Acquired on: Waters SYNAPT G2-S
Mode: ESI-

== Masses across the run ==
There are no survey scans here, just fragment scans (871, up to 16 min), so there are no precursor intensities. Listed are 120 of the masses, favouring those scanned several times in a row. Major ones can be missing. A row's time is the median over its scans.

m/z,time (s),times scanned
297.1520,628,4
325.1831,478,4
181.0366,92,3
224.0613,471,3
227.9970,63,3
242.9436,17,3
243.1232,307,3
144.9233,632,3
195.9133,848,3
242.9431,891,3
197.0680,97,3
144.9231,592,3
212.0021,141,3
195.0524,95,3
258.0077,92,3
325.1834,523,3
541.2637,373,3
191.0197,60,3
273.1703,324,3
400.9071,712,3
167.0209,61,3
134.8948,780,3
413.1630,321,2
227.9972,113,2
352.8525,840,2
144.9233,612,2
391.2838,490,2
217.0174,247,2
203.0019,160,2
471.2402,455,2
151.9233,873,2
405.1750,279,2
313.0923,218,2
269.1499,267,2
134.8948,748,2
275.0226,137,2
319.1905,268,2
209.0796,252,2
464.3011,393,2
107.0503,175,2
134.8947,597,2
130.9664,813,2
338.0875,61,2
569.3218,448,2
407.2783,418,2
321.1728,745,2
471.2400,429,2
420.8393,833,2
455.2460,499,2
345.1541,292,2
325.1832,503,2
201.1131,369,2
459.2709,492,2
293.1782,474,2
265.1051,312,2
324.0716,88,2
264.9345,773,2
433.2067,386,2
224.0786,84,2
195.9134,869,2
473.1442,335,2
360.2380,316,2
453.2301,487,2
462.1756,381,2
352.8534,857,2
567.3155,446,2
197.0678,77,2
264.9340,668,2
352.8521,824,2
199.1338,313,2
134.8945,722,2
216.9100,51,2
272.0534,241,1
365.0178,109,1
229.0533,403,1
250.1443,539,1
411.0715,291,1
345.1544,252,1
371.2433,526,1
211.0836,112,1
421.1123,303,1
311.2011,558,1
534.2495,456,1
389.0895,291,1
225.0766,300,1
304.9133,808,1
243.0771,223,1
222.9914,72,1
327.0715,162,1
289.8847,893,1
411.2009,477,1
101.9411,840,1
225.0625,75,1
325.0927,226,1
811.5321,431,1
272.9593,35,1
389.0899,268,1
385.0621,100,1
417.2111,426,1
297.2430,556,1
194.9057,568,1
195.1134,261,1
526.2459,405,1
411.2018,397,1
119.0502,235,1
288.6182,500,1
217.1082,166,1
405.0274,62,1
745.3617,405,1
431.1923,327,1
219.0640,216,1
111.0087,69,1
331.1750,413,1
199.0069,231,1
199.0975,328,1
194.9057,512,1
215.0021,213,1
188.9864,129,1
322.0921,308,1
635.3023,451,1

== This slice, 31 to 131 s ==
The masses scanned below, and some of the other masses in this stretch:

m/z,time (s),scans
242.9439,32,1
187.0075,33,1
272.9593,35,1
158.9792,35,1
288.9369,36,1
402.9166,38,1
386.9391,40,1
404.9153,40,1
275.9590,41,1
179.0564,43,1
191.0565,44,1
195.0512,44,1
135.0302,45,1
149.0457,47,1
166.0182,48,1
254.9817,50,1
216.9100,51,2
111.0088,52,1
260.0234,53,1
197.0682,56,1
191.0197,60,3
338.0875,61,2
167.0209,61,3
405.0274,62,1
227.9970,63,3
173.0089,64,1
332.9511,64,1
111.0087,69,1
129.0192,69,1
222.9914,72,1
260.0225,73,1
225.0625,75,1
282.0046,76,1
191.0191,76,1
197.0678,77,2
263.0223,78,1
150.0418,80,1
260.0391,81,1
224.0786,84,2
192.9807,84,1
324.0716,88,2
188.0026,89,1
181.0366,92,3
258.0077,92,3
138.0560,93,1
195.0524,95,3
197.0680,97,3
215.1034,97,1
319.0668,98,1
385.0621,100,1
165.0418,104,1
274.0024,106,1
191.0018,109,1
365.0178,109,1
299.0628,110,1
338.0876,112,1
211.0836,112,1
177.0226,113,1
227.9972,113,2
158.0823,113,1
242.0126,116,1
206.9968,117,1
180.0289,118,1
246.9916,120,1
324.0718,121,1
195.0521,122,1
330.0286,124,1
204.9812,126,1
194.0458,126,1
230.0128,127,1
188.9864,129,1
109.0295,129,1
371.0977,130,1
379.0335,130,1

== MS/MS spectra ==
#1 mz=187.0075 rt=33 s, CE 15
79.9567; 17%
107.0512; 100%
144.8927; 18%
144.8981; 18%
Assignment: C7H7O4S-; most likely C7H8O4S as [M-H]-. No structure assigned. Likely class: Organic sulfuric acids and derivatives.
Candidates for C7H8O4S [M-H]-, with the chance of each:
p-Cresol sulfate, Cc1ccc(OS(=O)(=O)O)cc1 0.20
(3-methylphenyl) hydrogen sulfate, Cc1cccc(OS(=O)(=O)O)c1 0.08
o-cresol sulfate, Cc1ccccc1OS(=O)(=O)O 0.07
something else 0.65
Peak assignments:
107.0512 C7H7O- (SO3 lost)

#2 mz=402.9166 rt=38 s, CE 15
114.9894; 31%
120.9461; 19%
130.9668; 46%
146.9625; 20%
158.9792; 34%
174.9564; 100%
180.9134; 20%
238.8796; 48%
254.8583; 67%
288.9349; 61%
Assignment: Likely inorganic or metal-containing ion. A better scan would help confirm this.

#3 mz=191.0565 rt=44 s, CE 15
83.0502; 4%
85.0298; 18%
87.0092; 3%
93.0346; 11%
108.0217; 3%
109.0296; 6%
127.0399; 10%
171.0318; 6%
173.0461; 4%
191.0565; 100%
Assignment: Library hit: Quinic acid; C7H12O6; [M-H]-; O=C(O)C1(O)CC(O)C(O)C(O)C1. (Organooxygen compounds).
Peak assignments:
83.0502 C5H7O-
85.0298 C4H5O2-
87.0092 C3H3O3-
93.0346 C6H5O-
109.0296 C6H5O2-
127.0399 C6H7O3- (CH2O2 + H2O lost)
173.0461 C7H9O5- (H2O lost)
191.0565 C7H11O6- (precursor)

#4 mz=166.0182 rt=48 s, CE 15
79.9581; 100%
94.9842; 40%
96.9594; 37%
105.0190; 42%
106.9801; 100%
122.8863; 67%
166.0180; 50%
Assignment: C4H8NO4S-; most likely C4H9NO4S as [M-H]-. No structure assigned.
Candidates for C4H9NO4S [M-H]-, with the chance of each:
N-Acetyltaurine, CC(=O)NCCS(=O)(=O)O 0.46
2-ethanimidoyloxyethanesulfonic acid, CC(=N)OCCS(=O)(=O)O 0.04
something else 0.50
Peak assignments:
96.9594 HO4S- (C4H7N lost)
105.0190 C3H5O4- (CH3NS lost)
106.9801 C2H3O3S- (C2H5NO lost)
166.0180 C4H8NO4S- (precursor)

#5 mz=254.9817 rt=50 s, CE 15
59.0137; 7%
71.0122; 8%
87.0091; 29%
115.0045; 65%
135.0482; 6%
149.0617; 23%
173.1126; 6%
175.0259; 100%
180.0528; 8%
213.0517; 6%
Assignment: C6H7O9S-; most likely C6H8O9S as [M-H]-. No structure assigned. A better scan would help confirm this.
Candidates for C6H8O9S [M-H]-, with the chance of each:
ascorbic acid 2-sulfate, O=C1OC(C(O)CO)C(O)=C1OS(=O)(=O)O 0.21
something else 0.79
Peak assignments:
59.0137 C2H3O2-
87.0091 C3H3O3-
115.0045 C4H3O4-
175.0259 C6H7O6- (SO3 lost)

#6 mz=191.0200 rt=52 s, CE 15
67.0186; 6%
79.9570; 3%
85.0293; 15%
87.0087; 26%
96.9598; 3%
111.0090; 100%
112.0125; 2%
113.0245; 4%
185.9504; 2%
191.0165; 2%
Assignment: Best structure, with high confidence: Citric acid, O=C(O)CC(O)(CC(=O)O)C(=O)O (C6H8O7, [M-H]-). Likely class: Carboxylic acids and derivatives.
Candidates for C6H8O7 [M-H]-, with the chance of each:
Citric acid, O=C(O)CC(O)(CC(=O)O)C(=O)O 0.91
something else 0.09
Peak assignments:
67.0186 C4H3O-
85.0293 C4H5O2-
87.0087 C3H3O3-
111.0090 C5H3O3- (CH4O4 lost)

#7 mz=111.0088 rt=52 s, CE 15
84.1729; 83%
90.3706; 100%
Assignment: Ion formula probably C5H3O3-. May be an in-source fragment. Much of the strong signal is not assigned to this ion.

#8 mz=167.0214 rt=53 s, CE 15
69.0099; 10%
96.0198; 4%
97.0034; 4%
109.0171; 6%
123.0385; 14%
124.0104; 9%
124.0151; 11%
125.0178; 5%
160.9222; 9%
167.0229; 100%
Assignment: Neutral losses: HNCO to 124.0151.

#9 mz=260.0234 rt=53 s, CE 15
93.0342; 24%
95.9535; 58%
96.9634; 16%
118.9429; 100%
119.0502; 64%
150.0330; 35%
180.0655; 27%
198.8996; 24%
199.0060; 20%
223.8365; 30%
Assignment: Ion formula probably C9H10NO6S-.
Candidates for C9H11NO6S [M-H]-, with the chance of each:
tyrosine O-sulfate, NC(Cc1ccc(OS(=O)(=O)O)cc1)C(=O)O 0.18
2-amino-3-(2-sulfooxyphenyl)propanoic acid, NC(Cc1ccccc1OS(=O)(=O)O)C(=O)O 0.07
NC(CC(=O)O)c1cccc(OS(=O)(=O)O)c1 (in silico) 0.03
something else 0.72
Peak assignments:
93.0342 C6H5O-
119.0502 C8H7O-
180.0655 C9H10NO3- (SO3 lost)
199.0060 C8H7O4S- (CH3NO2 lost)

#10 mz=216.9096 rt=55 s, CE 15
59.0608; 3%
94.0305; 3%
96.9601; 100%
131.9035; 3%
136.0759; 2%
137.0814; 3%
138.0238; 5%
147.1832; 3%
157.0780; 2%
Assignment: Likely inorganic or metal-containing ion. A better scan would help confirm this.

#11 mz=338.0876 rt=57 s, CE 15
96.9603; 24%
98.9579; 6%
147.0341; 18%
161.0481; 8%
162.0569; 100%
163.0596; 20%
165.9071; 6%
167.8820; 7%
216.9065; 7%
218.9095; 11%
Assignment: Ion formula probably C15H16NO8-. A better scan would help confirm this.
Peak assignments:
162.0569 C9H8NO2-

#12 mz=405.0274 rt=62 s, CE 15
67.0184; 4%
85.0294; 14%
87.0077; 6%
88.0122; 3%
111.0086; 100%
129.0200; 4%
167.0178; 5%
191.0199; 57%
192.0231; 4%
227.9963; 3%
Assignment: Elutes with scan 6, and the two masses fit one molecule, C6H8O7, as [M-H]- there and [2M+Na-2H]- here. Going by this scan only: Candidate ion formulas, none certain: C12H14N4O8PS- 0.21.

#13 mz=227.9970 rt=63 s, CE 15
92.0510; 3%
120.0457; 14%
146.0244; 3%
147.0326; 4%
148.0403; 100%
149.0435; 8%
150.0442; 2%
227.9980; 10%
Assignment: C8H6NO5S-; most likely C8H7NO5S as [M-H]-. No structure assigned.
Candidates for C8H7NO5S [M-H]-, with the chance of each:
(2-oxo-1,3-dihydroindol-5-yl) hydrogen sulfate, O=C1Cc2cc(OS(=O)(=O)O)ccc2N1 0.22
(5-hydroxy-1H-indol-6-yl) hydrogen sulfate, O=S(=O)(O)Oc1cc2[nH]ccc2cc1O 0.07
O=C1Cc2ccc(OS(=O)(=O)O)cc2N1 (in silico) 0.04
something else 0.67
Peak assignments:
120.0457 C7H6NO-
148.0403 C8H6NO2- (SO3 lost)
227.9980 C8H6NO5S- (precursor)

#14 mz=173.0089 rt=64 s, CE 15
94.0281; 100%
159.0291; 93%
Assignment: Ion formula probably C6H5O6-. A better scan would help confirm this. Much of the strong signal is not assigned to this ion.

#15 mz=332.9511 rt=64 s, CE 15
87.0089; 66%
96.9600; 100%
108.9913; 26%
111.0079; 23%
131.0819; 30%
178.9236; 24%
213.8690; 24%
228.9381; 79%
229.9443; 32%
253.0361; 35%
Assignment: Unknown.

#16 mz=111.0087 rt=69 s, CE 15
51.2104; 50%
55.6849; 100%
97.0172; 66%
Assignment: Ion formula C5H3O3-; adduct and structure open. May be an in-source fragment. Much of the strong signal is not assigned to this ion.

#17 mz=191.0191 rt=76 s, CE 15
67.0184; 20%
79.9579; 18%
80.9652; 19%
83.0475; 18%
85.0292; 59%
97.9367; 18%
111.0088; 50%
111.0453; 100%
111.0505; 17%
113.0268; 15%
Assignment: C6H7O7-; most likely C6H8O7 as [M-H]-. No structure assigned. The spectrum may be mixed.

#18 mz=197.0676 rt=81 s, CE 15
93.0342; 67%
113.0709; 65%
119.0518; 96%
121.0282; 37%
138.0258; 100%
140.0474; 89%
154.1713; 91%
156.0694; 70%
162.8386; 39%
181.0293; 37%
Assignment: Ion formula C7H9N4O3-; adduct and structure open. May be an in-source fragment. Much of the strong signal is not assigned to this ion.

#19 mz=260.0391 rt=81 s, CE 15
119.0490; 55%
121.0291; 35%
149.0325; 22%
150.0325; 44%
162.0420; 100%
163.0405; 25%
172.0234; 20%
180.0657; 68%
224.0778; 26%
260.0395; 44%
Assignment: Candidate ion formulas, none certain: C9H10NO8- 0.32.

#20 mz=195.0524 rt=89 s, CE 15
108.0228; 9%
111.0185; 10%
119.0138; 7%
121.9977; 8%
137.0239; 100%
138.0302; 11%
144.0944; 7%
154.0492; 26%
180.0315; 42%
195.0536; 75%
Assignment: C7H7N4O3-; most likely C7H8N4O3 as [M-H]-. No structure assigned.

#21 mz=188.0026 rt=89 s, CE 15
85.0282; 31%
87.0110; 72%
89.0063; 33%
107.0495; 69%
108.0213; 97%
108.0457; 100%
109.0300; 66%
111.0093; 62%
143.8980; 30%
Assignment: C6H6NO4S-; most likely C6H7NO4S as [M-H]-. No structure assigned.
Candidates for C6H7NO4S [M-H]-, with the chance of each:
2-aminophenol-4-sulfonic acid, Nc1cc(S(=O)(=O)O)ccc1O 0.14
something else 0.86
Peak assignments:
85.0282 C4H5O2-
89.0063 C3H5OS- (C3HNO3 lost)
108.0457 C6H6NO- (SO3 lost)
109.0300 C6H5O2- (HNO2S lost)
111.0093 C5H3O3- (CH3NOS lost)

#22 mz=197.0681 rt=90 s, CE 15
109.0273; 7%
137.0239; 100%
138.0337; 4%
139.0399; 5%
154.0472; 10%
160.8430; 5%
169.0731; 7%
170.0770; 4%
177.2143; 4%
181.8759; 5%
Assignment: Ion formula probably C7H9N4O3-. A better scan would help confirm this.

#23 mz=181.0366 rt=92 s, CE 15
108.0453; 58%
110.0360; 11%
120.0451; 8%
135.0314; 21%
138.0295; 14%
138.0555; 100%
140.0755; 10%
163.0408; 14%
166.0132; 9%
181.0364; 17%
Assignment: Ion formula C6H5N4O3-; adduct and structure open. Much of the strong signal is not assigned to this ion.

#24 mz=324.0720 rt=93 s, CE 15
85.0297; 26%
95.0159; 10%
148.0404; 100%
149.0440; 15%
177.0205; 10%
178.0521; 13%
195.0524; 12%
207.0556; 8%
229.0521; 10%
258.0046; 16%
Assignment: Ion formula probably C14H14NO8-.
Peak assignments:
85.0297 C4H5O2-
148.0404 C8H6NO2-
177.0205 C9H5O4-
178.0521 C9H8NO3-
229.0521 C13H9O4- (CH5NO4 lost)

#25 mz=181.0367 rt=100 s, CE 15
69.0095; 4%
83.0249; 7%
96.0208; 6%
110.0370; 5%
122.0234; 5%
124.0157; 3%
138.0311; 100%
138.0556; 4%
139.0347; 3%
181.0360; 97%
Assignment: Level 2: 1-methyluric acid | C6H6N4O3 | [M-H]- | Cn1c(O)nc2[nH]c(O)nc2c1=O. (Imidazopyrimidines).
Peak assignments:
69.0095 C2HN2O-
83.0249 C3H3N2O- (C3H2N2O2 lost)
96.0208 C3H2N3O- (C3H3NO2 lost)
110.0370 C4H4N3O- (C2HNO2 lost)
124.0157 C4H2N3O2- (C2H3NO lost)
138.0311 C5H4N3O2- (HNCO lost)
181.0360 C6H5N4O3- (precursor)

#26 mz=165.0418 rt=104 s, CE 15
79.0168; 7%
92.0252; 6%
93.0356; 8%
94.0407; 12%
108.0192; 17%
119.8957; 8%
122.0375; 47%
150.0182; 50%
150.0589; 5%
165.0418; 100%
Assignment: C6H5N4O2-; most likely C6H6N4O2 as [M-H]-. No structure assigned.
Candidates for C6H6N4O2 [M-H]-, with the chance of each:
3-Methylxanthine, Cn1c(=O)[nH]c(=O)c2[nH]cnc21 0.39
7-methylxanthine, Cn1cnc2nc(O)nc(O)c21 0.06
4-methyl-1H-pyrazolo[4,5-d]pyrimidine-5,7-dione, Cn1c(=O)[nH]c(=O)c2[nH]ncc21 0.06
3-methyl-7,9-dihydropurine-6,8-dione, Cn1cnc(=O)c2[nH]c(=O)[nH]c21 0.05
something else 0.44
Peak assignments:
92.0252 C4H2N3- (C2H3NO2 lost)
94.0407 C4H4N3- (C2HNO2 lost)
108.0192 C4H2N3O- (C2H3NO lost)
165.0418 C6H5N4O2- (precursor)

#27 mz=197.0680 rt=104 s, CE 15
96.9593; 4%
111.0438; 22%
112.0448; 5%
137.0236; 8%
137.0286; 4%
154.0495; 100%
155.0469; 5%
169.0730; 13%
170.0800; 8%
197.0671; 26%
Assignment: C7H9N4O3-; most likely C7H10N4O3 as [M-H]-. No structure assigned. Likely class: Diazines.
Candidates for C7H10N4O3 [M-H]-, with the chance of each:
CN(C=O)c1c(N)[nH]c(=O)n(C)c1=O 0.06
CNc1[nH]c(=O)[nH]c(=O)c1N(C)C=O 0.06
6-Amino-5-(N-methylformylamino)-1-methyluracil, CN(C=O)c1c(N)n(C)c(=O)[nH]c1=O 0.04
6-Amino-5-formamido-1,3-dimethyluracil, Cn1c(N)c(NC=O)c(=O)n(C)c1=O 0.03
something else 0.81
Peak assignments:
155.0469 C6H7N2O3- (CH2N2 lost)
169.0730 C6H9N4O2- (CO lost)
197.0671 C7H9N4O3- (precursor)

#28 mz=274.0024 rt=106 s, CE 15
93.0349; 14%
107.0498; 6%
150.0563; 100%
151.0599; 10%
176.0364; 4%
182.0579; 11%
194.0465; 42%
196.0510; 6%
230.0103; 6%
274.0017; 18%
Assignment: Ion formula C9H8NO7S-; adduct and structure open. Likely class: Carboxylic acids and derivatives.
Peak assignments:
93.0349 C6H5O-
107.0498 C7H7O-
150.0563 C8H8NO2-
176.0364 C9H6NO3- (H2O4S lost)
194.0465 C9H8NO4- (SO3 lost)
274.0017 C9H8NO7S- (precursor)

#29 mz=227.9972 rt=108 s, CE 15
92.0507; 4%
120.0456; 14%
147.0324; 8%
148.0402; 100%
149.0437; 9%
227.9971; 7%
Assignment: Ion formula C8H6NO5S-; adduct and structure open.
Peak assignments:
120.0456 C7H6NO-
148.0402 C8H6NO2- (SO3 lost)
227.9971 C8H6NO5S- (precursor)

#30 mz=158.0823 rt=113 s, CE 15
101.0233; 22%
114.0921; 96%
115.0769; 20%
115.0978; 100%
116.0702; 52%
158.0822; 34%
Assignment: C7H12NO3-; most likely C7H13NO3 as [M-H]-. No structure assigned.

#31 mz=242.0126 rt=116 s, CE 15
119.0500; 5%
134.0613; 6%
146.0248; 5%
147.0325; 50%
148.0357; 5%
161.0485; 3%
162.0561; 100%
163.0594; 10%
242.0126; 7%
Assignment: C9H8NO5S-; most likely C9H9NO5S as [M-H]-. No structure assigned. Likely class: Organic sulfuric acids and derivatives.
Candidates for C9H9NO5S [M-H]-, with the chance of each:
CC1C(=O)Nc2ccc(OS(=O)(=O)O)cc21 (in silico) 0.13
1-methyl-5,6-dioxo-2,3-dihydroindole-2-sulfonic acid, CN1C2=CC(=O)C(=O)C=C2CC1S(=O)(=O)O 0.07
something else 0.80
Peak assignments:
119.0500 C8H7O-
134.0613 C8H8NO-
162.0561 C9H8NO2- (SO3 lost)
242.0126 C9H8NO5S- (precursor)

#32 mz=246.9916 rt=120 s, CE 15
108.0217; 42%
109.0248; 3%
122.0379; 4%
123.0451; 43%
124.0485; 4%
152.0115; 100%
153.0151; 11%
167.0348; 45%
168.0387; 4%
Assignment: C8H7O7S-; most likely C8H8O7S as [M-H]-. No structure assigned. Likely class: Benzene and substituted derivatives.
Candidates for C8H8O7S [M-H]-, with the chance of each:
vanillic acid sulfateacid lactone, COc1cc(C(=O)O)ccc1OS(=O)(=O)O 0.19
4-methoxy-3-(sulfooxy)benzoic acid, COc1ccc(C(=O)O)cc1OS(=O)(=O)O 0.16
something else 0.65
Peak assignments:
123.0451 C7H7O2-
167.0348 C8H7O4- (SO3 lost)

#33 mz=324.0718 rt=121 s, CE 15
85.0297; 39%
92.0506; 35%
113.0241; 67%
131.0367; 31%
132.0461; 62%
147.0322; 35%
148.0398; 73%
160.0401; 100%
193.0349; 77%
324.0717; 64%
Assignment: C14H14NO8-; most likely C14H15NO8 as [M-H]-. No structure assigned.
Peak assignments:
85.0297 C4H5O2-
92.0506 C6H6N-
113.0241 C5H5O3-
132.0461 C8H6NO-
148.0398 C8H6NO2-
160.0401 C9H6NO2-
193.0349 C6H9O7-
324.0717 C14H14NO8- (precursor)

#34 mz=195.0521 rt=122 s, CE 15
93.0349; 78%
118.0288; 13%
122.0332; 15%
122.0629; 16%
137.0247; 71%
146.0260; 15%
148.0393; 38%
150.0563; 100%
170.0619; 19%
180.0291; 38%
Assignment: C7H7N4O3-; most likely C7H8N4O3 as [M-H]-. No structure assigned.

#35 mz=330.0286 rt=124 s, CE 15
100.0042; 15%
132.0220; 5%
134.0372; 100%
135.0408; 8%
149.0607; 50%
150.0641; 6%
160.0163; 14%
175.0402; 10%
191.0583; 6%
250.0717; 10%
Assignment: C12H12NO8S-; most likely C12H13NO8S as [M-H]-. No structure assigned. Likely class: Carboxylic acids and derivatives.
Peak assignments:
100.0042 C3H2NO3-
149.0607 C9H9O2-
175.0402 C10H7O3-
250.0717 C12H12NO5- (SO3 lost)

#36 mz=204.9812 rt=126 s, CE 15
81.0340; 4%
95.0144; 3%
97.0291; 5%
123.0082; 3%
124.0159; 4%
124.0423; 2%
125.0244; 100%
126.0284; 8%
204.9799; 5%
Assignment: C6H5O6S-; most likely C6H6O6S as [M-H]-. No structure assigned. Likely class: Organic sulfuric acids and derivatives.
Candidates for C6H6O6S [M-H]-, with the chance of each:
Pyrogallol-2-O-sulfate, O=S(=O)(O)Oc1c(O)cccc1O 0.06
4-hydroxycatechol sulfate, O=S(=O)(O)Oc1cc(O)ccc1O 0.06
Pyrogallol-1-O-sulphate, O=S(=O)(O)Oc1cccc(O)c1O 0.04
(3,4-dihydroxyphenyl) hydrogen sulfate, O=S(=O)(O)Oc1ccc(O)c(O)c1 (in silico) 0.04
something else 0.80
Peak assignments:
97.0291 C5H5O2-
125.0244 C6H5O3- (SO3 lost)
204.9799 C6H5O6S- (precursor)

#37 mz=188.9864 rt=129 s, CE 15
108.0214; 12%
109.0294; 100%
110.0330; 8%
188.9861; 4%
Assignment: C6H5O5S-; most likely C6H6O5S as [M-H]-. No structure assigned.
Candidates for C6H6O5S [M-H]-, with the chance of each:
Quinol sulfate, O=S(=O)(O)Oc1ccc(O)cc1 0.19
Dobesilic acid, O=S(=O)(O)c1cc(O)ccc1O 0.09
resorcinol sulfate, O=S(=O)(O)Oc1cccc(O)c1 0.06
something else 0.66
Peak assignments:
109.0294 C6H5O2- (SO3 lost)
188.9861 C6H5O5S- (precursor)

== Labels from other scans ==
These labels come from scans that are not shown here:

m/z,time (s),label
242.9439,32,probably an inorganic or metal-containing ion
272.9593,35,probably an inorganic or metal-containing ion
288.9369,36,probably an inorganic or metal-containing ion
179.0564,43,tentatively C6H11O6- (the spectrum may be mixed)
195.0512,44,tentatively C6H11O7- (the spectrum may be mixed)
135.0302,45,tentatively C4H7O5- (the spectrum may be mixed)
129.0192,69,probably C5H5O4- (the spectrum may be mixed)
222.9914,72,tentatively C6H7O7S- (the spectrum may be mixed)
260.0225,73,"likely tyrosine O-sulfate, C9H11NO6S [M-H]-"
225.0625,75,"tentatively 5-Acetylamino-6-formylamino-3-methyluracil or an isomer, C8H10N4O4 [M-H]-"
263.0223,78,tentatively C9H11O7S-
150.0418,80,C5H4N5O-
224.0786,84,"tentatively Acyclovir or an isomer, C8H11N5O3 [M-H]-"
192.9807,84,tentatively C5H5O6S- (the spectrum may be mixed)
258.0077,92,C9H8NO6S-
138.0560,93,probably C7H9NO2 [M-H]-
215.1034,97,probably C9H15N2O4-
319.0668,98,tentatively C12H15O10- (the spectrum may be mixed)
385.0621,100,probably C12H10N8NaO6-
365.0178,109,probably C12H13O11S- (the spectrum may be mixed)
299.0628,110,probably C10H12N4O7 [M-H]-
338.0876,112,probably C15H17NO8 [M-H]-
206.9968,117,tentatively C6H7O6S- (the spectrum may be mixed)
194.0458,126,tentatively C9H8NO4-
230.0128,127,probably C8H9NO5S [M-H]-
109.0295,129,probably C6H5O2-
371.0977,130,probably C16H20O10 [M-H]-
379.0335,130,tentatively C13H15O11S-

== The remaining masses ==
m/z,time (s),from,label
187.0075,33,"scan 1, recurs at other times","probably C7H8O4S [M-H]- (perhaps background, or a peak's tail)"
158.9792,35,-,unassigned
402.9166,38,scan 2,probably an inorganic or metal-containing ion
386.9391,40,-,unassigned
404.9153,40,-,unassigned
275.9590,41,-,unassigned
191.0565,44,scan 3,"putatively Quinic acid, C7H12O6 [M-H]-"
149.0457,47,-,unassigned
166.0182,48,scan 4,probably C4H9NO4S [M-H]-
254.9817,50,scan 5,probably C6H8O9S [M-H]-
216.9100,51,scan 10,probably an inorganic or metal-containing ion
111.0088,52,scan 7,tentatively C5H3O3- (the spectrum may be mixed)
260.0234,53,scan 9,tentatively C9H10NO6S-
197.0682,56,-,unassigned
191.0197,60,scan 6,"Citric acid, C6H8O7 [M-H]-"
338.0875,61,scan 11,tentatively C15H16NO8-
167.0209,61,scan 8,unassigned
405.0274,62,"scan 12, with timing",probably [2M+Na-2H]- of the molecule that gives 191.0197 (Citric acid)
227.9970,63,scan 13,probably C8H7NO5S [M-H]-
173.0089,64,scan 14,tentatively C6H5O6- (the spectrum may be mixed)
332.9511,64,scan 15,unassigned
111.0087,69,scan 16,probably C5H3O3- (the spectrum may be mixed)
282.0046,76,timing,probably [M+Na-2H]- of the molecule that gives 260.0225 (likely tyrosine O-sulfate)
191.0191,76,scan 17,probably C6H8O7 [M-H]- (the spectrum may be mixed)
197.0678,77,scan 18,probably C7H9N4O3- (the spectrum may be mixed)
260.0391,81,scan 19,unassigned
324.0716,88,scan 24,tentatively C14H14NO8-
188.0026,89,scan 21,probably C6H7NO4S [M-H]-
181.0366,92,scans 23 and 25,"putatively 1-methyluric acid, C6H6N4O3 [M-H]-"
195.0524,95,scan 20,probably C7H8N4O3 [M-H]-
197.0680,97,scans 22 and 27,probably C7H10N4O3 [M-H]-
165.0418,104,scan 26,probably C6H6N4O2 [M-H]-
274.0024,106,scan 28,C9H8NO7S-
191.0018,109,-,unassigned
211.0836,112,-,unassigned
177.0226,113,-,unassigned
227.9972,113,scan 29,C8H6NO5S-
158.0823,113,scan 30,probably C7H13NO3 [M-H]-
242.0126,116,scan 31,probably C9H9NO5S [M-H]-
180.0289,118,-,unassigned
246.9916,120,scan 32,probably C8H8O7S [M-H]-
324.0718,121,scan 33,probably C14H15NO8 [M-H]-
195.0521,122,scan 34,probably C7H8N4O3 [M-H]-
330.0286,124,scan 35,probably C12H13NO8S [M-H]-
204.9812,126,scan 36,probably C6H6O6S [M-H]-
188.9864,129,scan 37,probably C6H6O5S [M-H]-

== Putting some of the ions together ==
- At 60 s, 2 masses probably come from one molecule, Citric acid (C6H8O7): 191.0197 [M-H]- and 405.0274 [2M+Na-2H]-.
- At 73 s, 2 masses probably come from one molecule, likely tyrosine O-sulfate (C9H11NO6S): 260.0225 [M-H]- and 282.0046 [M+Na-2H]-.